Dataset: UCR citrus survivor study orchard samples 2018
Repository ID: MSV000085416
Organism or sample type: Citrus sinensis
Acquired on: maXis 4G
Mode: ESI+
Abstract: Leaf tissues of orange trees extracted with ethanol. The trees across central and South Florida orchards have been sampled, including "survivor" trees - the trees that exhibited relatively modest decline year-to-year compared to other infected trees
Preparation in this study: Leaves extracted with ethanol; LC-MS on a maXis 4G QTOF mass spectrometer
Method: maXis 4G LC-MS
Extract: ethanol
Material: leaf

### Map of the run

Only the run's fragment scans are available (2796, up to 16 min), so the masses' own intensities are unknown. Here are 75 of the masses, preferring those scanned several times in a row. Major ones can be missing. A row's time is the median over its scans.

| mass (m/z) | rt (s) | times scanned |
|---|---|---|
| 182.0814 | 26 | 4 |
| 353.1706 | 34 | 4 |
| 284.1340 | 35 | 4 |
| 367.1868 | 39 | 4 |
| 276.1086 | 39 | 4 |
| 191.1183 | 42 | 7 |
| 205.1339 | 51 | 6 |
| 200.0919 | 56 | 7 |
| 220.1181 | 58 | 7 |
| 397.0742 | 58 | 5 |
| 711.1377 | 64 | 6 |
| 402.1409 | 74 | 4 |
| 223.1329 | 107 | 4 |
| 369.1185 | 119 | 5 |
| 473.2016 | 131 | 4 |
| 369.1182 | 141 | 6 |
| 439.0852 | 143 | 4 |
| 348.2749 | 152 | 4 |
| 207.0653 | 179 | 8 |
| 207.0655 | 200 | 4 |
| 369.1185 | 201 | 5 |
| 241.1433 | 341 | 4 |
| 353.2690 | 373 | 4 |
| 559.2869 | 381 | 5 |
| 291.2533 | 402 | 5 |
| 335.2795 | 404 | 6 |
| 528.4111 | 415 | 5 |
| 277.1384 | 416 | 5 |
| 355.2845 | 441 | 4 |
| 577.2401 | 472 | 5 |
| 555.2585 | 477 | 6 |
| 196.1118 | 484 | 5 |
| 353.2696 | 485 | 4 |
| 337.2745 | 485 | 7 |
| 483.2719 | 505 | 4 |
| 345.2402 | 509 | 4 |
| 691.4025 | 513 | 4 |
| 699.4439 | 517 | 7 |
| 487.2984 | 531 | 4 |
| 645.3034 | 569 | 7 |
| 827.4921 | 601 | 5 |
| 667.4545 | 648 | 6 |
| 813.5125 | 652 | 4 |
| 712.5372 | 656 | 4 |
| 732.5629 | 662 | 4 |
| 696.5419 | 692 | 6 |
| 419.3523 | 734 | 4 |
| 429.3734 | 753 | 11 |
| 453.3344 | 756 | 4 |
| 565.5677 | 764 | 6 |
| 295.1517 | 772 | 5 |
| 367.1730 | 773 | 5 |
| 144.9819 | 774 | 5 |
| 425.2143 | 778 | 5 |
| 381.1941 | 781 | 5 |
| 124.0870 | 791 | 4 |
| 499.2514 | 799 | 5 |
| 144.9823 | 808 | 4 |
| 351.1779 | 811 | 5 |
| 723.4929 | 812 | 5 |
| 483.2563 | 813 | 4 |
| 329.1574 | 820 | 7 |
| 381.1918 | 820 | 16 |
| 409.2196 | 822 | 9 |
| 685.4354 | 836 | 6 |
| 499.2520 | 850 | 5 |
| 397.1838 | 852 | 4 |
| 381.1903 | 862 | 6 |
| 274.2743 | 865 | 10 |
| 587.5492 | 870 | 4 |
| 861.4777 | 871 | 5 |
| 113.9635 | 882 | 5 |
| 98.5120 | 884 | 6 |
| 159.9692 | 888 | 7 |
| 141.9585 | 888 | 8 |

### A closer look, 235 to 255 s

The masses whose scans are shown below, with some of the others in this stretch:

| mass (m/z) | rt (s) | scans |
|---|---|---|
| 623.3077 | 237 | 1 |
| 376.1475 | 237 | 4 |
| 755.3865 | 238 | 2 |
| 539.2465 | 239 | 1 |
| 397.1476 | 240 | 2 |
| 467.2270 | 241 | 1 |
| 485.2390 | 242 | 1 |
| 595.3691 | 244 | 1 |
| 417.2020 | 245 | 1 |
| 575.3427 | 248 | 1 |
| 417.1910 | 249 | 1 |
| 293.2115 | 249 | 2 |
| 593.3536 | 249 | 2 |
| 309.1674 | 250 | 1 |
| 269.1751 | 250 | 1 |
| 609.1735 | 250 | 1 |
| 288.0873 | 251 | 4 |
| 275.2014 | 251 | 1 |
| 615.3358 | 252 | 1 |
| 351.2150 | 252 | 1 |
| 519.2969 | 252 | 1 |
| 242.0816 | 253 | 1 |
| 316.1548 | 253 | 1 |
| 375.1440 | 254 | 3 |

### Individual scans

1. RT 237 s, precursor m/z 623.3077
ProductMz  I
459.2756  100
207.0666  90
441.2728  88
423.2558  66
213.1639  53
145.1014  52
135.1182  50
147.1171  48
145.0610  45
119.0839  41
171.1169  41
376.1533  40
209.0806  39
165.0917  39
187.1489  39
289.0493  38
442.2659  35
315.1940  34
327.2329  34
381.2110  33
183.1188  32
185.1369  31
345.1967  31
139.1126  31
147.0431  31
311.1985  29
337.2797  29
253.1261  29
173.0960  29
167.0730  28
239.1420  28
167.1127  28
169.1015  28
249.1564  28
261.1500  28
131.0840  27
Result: Small ions: 171.1169 C13H15+, 169.1015 C13H13+, 165.0917 C10H13O2+, 147.1171 C11H15+, 145.1014 C11H13+, 145.0610 C5H9N2O3+.

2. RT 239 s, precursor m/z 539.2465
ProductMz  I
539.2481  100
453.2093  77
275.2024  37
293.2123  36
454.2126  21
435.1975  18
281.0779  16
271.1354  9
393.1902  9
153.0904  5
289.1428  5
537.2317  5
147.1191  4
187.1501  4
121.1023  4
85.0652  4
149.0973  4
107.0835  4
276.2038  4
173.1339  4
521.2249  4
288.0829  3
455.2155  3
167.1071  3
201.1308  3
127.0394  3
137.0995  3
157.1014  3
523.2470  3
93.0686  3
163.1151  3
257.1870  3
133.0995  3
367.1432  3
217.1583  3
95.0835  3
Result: Tentative composition C25H40NaO11+. A better scan would help confirm this. (p = 0.69).
Assigned peaks:
539.2481 = precursor
453.2093 = C21H34NaO9+ (C4H6O2 lost)
435.1975 = C21H32NaO8+
293.2123 = C18H29O3+
289.1428 = C17H21O4+
153.0904 = C9H13O2+
85.0652 = C5H9O+

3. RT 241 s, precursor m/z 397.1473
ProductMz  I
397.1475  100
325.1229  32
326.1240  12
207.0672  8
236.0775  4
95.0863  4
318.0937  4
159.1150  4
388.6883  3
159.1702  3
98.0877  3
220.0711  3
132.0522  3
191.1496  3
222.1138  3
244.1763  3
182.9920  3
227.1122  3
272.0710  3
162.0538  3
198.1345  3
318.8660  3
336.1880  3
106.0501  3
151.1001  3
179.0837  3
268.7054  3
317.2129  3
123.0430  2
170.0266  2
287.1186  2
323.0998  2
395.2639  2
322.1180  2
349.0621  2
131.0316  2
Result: Small ions: 106.0501 C3H8NO3+, 95.0863 C7H11+.

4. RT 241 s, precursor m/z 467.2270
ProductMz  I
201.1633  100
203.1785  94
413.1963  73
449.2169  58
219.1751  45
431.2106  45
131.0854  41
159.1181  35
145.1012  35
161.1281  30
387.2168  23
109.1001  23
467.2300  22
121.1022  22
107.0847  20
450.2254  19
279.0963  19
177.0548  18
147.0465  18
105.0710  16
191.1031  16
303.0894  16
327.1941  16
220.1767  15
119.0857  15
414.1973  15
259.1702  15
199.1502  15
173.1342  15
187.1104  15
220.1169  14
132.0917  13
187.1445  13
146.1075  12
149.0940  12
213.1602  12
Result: Tentative composition C24H35O9+. (p = 0.62).
Assigned peaks:
467.2300 = precursor
450.2254 = C24H34O8+•
449.2169 = C24H33O8+ (H2O lost)
413.1963 = C24H29O6+ (3 H2O lost)
387.2168 = C23H31O5+ (CH4O4 lost)
327.1941 = C21H27O3+
259.1702 = C17H23O2+
219.1751 = C15H23O+
203.1785 = C15H23+
201.1633 = C15H21+
177.0548 = C10H9O3+
145.1012 = C11H13+
131.0854 = C10H11+
119.0857 = C9H11+
107.0847 = C8H11+

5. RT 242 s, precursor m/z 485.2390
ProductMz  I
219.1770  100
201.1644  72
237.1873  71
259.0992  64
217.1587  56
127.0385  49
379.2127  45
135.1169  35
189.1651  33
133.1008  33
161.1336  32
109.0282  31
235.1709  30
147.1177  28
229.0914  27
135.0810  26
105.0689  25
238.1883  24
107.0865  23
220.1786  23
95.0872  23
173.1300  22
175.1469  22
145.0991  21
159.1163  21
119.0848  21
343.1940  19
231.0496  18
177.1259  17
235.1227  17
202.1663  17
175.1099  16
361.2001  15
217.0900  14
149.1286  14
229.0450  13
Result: Tentative composition C24H37O10+.

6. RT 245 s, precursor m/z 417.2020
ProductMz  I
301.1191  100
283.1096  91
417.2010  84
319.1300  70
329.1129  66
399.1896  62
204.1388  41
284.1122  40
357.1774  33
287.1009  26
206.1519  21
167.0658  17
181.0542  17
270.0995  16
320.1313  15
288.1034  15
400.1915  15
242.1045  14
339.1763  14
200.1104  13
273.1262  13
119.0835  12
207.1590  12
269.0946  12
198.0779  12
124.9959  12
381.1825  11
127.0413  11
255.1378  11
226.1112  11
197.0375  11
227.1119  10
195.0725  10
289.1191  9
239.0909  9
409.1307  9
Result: Tentative composition C22H29N2O6+. (p = 0.60).
Assigned peaks:
417.2010 = precursor
399.1896 = C22H27N2O5+ (H2O lost)
381.1825 = C22H25N2O4+ (2 H2O lost)
329.1129 = C17H17N2O5+ (C5H12O lost)
319.1300 = C16H19N2O5+ (C6H10O lost)
301.1191 = C16H17N2O4+
289.1191 = C15H17N2O4+
273.1262 = C20H17O+
270.0995 = C15H14N2O3+•
269.0946 = C20H13O+
255.1378 = C17H19O2+
242.1045 = C14H14N2O2+•
239.0909 = C12H15O5+
226.1112 = C14H14N2O+•
207.1590 = C10H23O4+
204.1388 = C13H18NO+
198.0779 = C12H10N2O+•
167.0658 = C4H11N2O5+
127.0413 = C9H5N+•

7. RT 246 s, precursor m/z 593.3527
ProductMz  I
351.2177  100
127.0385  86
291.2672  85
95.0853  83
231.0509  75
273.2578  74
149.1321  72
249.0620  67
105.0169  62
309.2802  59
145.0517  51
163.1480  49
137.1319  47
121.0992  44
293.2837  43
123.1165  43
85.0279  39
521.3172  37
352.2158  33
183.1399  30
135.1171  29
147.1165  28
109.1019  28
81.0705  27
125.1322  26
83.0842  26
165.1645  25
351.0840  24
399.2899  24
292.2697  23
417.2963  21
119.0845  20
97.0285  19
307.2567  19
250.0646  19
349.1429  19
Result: C29H53O12+; most likely C29H52O12 as [M+H]+. No structure assigned. A better scan would help confirm this. (p = 0.72).
Assigned peaks:
399.2899 = C26H39O3+
309.2802 = C20H37O2+
293.2837 = C20H37O+
291.2672 = C20H35O+
273.2578 = C20H33+
231.0509 = C9H11O7+
165.1645 = C12H21+
163.1480 = C12H19+
149.1321 = C11H17+
147.1165 = C11H15+
137.1319 = C10H17+
135.1171 = C10H15+
127.0385 = C6H7O3+
125.1322 = C9H17+
123.1165 = C9H15+
119.0845 = C9H11+
109.1019 = C8H13+
97.0285 = C5H5O2+
95.0853 = C7H11+
85.0279 = C4H5O2+
81.0705 = C6H9+

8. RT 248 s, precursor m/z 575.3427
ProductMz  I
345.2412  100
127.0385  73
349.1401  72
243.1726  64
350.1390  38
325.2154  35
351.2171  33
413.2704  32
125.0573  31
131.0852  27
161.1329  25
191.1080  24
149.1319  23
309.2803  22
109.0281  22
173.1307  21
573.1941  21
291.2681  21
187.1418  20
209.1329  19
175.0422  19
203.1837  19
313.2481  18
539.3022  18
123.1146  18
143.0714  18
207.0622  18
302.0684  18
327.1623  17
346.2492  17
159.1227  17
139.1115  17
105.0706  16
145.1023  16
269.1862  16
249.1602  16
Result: Tentative composition C29H51O11+. A better scan would help confirm this.

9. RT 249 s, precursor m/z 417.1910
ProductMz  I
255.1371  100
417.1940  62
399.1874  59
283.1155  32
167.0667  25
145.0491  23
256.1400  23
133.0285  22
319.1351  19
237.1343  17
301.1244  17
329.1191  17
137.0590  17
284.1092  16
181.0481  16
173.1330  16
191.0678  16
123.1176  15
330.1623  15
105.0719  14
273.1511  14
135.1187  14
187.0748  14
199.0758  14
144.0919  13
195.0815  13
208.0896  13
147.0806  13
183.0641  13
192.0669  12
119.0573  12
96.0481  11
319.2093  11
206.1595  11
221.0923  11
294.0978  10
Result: Neutral losses: C6H10O5 to 255.1371. Small ions: 173.1330 C13H17+, 123.1176 C9H15+.

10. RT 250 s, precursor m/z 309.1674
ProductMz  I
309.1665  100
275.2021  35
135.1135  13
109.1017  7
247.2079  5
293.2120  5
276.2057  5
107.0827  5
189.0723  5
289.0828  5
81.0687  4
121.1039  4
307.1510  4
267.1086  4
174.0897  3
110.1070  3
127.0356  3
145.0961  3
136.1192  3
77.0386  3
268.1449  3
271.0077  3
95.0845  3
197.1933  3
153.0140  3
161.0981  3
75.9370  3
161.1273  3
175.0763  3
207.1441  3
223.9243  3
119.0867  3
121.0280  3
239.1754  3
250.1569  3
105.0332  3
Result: Small ions: 109.1017 C8H13+, 77.0386 C6H5+.

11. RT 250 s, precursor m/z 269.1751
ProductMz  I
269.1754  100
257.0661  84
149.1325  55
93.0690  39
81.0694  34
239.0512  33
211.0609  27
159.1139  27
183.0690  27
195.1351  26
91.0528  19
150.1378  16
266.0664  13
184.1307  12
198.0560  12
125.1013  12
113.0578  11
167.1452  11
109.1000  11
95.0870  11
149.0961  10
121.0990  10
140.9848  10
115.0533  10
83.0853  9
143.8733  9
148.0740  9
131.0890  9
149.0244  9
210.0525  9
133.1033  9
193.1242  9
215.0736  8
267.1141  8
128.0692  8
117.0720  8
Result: Tentative composition C15H25O4+. Some main peaks are unassigned, so the spectrum may be mixed.

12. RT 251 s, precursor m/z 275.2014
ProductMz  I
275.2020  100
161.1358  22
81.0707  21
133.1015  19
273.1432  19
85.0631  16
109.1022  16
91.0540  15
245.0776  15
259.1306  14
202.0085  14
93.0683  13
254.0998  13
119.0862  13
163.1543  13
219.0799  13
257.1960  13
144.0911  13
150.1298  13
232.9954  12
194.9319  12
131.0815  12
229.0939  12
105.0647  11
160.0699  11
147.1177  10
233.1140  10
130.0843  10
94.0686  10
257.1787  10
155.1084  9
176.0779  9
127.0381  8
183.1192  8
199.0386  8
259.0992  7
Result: Tentative composition C18H27O2+.

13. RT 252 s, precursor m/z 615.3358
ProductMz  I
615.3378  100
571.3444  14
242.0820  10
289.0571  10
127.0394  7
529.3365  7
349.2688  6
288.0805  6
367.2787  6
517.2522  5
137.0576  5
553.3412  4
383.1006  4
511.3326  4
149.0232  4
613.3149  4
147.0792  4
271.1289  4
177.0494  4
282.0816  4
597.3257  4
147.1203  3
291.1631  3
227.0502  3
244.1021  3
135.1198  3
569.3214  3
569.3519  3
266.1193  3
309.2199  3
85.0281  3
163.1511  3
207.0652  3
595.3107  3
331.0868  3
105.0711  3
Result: Elutes with scan 7, and together they fit one molecule, C29H52O12, as [M+H]+ there and [M+Na]+ here. The ion is then C29H52NaO12+.

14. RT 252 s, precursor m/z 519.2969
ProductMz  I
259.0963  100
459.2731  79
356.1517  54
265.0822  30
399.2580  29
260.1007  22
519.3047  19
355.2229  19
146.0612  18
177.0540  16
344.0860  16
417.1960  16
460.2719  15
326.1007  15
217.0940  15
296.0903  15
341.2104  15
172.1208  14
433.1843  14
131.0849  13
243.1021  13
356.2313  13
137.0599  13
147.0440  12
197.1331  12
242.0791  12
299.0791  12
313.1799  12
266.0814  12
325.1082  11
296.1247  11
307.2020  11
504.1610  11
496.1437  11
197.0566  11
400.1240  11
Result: Tentative composition C29H43O8+. A better scan would help confirm this.

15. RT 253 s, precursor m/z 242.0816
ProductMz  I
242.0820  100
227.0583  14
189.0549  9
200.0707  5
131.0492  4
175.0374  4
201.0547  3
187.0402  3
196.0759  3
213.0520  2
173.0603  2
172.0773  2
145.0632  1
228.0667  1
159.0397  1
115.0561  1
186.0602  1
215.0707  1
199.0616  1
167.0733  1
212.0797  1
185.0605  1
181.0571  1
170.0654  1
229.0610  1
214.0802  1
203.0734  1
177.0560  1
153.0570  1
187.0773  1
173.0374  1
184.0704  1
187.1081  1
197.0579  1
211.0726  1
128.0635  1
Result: C14H12NO3+; most likely C14H11NO3 as [M+H]+. No structure assigned. (p = 0.82).
Assigned peaks:
242.0820 = precursor
228.0667 = C13H10NO3+ (CH2 lost)
227.0583 = C13H9NO3+•
215.0707 = C13H11O3+ (HCN lost)
201.0547 = C12H9O3+ (C2H3N lost)
200.0707 = C12H10NO2+ (C2H2O lost)
196.0759 = C13H10NO+ (CH2O2 lost)
189.0549 = C11H9O3+ (C3H3N lost)
185.0605 = C12H9O2+ (C2H3NO lost)
173.0603 = C11H9O2+ (C3H3NO lost)
131.0492 = C9H7O+

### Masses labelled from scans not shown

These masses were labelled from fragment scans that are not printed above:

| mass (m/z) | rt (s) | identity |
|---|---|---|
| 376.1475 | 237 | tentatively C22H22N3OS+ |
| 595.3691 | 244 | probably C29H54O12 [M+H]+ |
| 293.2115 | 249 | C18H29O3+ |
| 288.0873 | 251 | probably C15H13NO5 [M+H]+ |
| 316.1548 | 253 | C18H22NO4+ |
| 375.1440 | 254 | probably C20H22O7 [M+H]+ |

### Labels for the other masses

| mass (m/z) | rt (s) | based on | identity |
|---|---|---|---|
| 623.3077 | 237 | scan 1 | unlabelled |
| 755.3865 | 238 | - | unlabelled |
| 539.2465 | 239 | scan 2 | tentatively C25H40NaO11+ |
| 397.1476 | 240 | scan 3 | unlabelled |
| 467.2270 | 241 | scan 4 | tentatively C24H35O9+ |
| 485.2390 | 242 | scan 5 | tentatively C24H37O10+ |
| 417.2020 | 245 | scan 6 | tentatively C22H29N2O6+ |
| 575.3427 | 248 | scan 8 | tentatively C29H51O11+ |
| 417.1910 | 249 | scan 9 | unlabelled |
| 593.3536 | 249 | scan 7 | probably C29H52O12 [M+H]+ |
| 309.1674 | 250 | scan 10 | unlabelled |
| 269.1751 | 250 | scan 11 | tentatively C15H25O4+ (the spectrum may be mixed) |
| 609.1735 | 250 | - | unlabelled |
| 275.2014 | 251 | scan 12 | tentatively C18H27O2+ |
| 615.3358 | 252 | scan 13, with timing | probably [M+Na]+ of the molecule that gives 593.3536 (C29H52O12) |
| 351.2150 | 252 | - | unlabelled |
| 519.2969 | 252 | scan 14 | tentatively C29H43O8+ |
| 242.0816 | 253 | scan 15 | probably C14H11NO3 [M+H]+ |

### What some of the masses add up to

- At 249 s, 2 masses probably come from one molecule, C29H52O12: 593.3536 [M+H]+ and 615.3358 [M+Na]+.